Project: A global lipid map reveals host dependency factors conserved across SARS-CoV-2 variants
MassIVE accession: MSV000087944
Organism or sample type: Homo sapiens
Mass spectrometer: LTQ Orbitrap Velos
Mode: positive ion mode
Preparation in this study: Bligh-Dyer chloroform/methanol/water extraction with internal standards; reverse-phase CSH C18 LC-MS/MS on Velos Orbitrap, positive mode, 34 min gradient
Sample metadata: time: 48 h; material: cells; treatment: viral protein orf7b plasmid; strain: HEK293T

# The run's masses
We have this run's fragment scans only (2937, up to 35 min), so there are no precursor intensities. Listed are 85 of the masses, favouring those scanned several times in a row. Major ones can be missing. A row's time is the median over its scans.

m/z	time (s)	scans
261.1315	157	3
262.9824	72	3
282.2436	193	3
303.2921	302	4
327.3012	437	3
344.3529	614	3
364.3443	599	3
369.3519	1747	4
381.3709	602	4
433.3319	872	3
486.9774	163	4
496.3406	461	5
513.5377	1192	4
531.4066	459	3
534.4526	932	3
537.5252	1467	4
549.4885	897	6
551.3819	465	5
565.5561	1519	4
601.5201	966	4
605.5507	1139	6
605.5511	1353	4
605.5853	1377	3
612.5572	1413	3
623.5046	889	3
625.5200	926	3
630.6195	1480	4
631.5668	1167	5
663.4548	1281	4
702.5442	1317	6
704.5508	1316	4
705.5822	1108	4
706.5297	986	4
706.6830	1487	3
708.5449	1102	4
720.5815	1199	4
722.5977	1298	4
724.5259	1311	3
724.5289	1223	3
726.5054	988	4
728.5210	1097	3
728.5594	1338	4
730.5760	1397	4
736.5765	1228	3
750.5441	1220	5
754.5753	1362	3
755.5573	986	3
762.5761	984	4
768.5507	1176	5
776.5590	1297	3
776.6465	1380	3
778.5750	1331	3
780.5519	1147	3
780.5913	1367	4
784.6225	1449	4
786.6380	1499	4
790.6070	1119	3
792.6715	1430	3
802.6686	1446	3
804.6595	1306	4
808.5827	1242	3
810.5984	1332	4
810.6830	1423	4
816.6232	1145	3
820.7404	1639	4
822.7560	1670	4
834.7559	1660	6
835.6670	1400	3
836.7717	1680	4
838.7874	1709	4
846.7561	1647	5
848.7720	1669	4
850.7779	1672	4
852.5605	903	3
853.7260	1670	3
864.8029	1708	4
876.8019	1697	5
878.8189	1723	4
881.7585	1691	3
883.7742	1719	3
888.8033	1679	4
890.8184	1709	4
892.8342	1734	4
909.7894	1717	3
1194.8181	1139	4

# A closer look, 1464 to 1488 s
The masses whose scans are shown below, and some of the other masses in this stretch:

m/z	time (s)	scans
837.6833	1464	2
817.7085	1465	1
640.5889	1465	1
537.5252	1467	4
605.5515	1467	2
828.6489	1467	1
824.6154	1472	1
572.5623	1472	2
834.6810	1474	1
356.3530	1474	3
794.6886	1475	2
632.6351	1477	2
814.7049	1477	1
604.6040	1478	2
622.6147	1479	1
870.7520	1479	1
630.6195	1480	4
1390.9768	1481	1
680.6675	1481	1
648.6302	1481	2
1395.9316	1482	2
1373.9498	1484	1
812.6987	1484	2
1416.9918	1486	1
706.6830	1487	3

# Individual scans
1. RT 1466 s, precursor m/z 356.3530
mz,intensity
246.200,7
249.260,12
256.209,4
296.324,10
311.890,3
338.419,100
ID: The ion is C22H46NO2+. Some main peaks are unassigned, so the spectrum may be mixed.

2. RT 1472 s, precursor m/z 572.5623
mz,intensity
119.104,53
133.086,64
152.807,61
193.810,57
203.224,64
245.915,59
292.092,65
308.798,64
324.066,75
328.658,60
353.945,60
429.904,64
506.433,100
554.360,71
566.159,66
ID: Ion formula probably C35H74NO4+. This scan alone may not settle the call.

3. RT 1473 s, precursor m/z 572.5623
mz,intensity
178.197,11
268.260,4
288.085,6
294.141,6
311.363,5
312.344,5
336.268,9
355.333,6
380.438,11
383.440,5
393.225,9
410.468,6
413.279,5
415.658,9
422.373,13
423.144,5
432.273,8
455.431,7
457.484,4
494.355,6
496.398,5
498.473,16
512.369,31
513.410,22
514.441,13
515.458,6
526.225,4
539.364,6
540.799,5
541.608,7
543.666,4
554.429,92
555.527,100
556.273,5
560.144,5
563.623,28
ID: Ion formula probably C35H74NO4+. This scan alone may not settle the call.

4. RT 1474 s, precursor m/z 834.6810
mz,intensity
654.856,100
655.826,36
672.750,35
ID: The ion is C48H93NNaO8+. This ion alone may not settle the call.

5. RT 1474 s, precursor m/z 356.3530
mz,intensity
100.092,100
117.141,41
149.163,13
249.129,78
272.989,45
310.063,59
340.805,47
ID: Ion formula probably C22H46NO2+. Some main peaks are unassigned, so the spectrum may be mixed.

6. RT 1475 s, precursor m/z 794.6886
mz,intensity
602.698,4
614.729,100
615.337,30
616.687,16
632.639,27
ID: The ion is C48H92NO7+. This scan alone may not settle the call. Some main peaks are unassigned, so the spectrum may be mixed.

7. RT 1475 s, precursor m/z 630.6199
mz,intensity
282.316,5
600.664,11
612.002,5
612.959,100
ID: Reads as inorganic or metal-containing ion. This scan alone may not settle the call.

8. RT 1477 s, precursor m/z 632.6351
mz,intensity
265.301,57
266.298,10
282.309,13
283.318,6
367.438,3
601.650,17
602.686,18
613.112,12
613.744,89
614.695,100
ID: Ion formula probably C42H82NO2+. This scan alone may not settle the call. Some main peaks are unassigned, so the spectrum may be mixed.

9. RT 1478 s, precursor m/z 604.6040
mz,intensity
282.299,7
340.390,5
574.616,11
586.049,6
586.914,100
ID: The ion is C40H78NO2+. This scan alone may not settle the call. Some main peaks are unassigned, so the spectrum may be mixed.

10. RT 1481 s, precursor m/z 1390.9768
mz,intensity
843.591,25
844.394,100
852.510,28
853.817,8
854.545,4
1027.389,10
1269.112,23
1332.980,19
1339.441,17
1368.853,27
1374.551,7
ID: Ion formula probably C75H142NO17P2+. This scan alone may not settle the call.

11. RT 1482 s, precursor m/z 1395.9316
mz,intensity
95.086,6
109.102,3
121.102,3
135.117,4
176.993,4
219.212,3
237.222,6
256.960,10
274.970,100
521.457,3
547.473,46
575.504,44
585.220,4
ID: C75H138NaO17P2+; most likely C75H138O17P2 as [M+Na]+. No structure assigned.
Peak formulas, by exact mass:
- m/z 95.086 C7H11+
- m/z 135.117 C10H15+
- m/z 176.993 C3H7NaO5P+
- m/z 237.222 C16H29O+
- m/z 256.960 C3H8NaO8P2+
- m/z 274.970 C3H10NaO9P2+

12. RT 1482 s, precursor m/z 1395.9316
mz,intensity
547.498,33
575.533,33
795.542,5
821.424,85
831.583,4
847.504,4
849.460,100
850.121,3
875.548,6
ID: Ion formula probably C75H138NaO17P2+. This scan alone may not settle the call. Some main peaks are unassigned, so the spectrum may be mixed.

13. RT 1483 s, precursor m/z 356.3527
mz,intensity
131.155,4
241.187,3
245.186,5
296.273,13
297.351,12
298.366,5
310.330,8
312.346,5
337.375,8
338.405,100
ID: The ion is C22H46NO2+. Some main peaks are unassigned, so the spectrum may be mixed.

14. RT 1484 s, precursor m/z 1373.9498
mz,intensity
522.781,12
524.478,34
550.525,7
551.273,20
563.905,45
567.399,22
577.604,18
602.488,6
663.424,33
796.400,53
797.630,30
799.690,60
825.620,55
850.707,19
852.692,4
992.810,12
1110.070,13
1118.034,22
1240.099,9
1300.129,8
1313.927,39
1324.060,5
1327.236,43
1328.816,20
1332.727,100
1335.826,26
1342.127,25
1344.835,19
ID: Appears at about the same time as scan 11, and the two masses fit one molecule, C75H138O17P2, as [M+Na]+ there and [M+H]+ here. That would make the ion C75H139O17P2+.

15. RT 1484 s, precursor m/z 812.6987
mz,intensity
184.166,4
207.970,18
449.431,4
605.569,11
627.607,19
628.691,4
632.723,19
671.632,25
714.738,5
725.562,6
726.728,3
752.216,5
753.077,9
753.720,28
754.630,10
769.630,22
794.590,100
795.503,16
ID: Ion formula probably C48H94NO8+. Some main peaks are unassigned, so the spectrum may be mixed.

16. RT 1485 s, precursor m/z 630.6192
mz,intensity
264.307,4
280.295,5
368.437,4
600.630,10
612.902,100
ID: Reads as inorganic or metal-containing ion. This scan alone may not settle the call.

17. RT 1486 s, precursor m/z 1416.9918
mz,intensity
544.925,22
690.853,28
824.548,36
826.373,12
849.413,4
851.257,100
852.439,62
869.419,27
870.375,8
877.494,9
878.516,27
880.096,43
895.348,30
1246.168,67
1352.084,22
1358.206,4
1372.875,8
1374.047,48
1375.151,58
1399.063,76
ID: Ion formula probably C77H144NO17P2+. This scan alone may not settle the call. Some main peaks are unassigned, so the spectrum may be mixed.

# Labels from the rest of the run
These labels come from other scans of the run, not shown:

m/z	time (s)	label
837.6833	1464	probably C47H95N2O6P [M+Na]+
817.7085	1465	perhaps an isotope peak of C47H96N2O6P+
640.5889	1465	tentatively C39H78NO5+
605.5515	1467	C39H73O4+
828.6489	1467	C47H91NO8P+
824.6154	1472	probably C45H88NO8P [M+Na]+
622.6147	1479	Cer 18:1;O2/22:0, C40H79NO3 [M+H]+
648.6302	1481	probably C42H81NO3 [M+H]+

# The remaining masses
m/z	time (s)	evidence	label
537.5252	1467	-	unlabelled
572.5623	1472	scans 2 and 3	tentatively C35H74NO4+
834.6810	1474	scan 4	probably C48H93NNaO8+
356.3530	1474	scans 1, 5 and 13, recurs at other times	probably C22H46NO2+ (the spectrum may be mixed) (perhaps background, or a peak's tail)
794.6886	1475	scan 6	probably C48H92NO7+ (the spectrum may be mixed)
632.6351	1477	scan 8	tentatively C42H82NO2+ (the spectrum may be mixed)
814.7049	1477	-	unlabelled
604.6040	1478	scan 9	probably C40H78NO2+ (the spectrum may be mixed)
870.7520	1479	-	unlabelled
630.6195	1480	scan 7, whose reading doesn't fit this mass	unlabelled
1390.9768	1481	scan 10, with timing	probably [M+NH4]+ of the molecule that gives 1395.9316 (C75H138O17P2)
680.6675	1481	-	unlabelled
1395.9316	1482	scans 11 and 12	probably C75H138O17P2 [M+Na]+
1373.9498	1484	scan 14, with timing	probably [M+H]+ of the molecule that gives 1395.9316 (C75H138O17P2)
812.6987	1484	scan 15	tentatively C48H94NO8+ (the spectrum may be mixed)
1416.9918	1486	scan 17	tentatively C77H144NO17P2+ (the spectrum may be mixed)
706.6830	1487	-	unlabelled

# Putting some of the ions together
- At 1482 s, 3 masses probably come from one molecule, C75H138O17P2: 1395.9316 [M+Na]+, 1373.9498 [M+H]+ and 1390.9768 [M+NH4]+.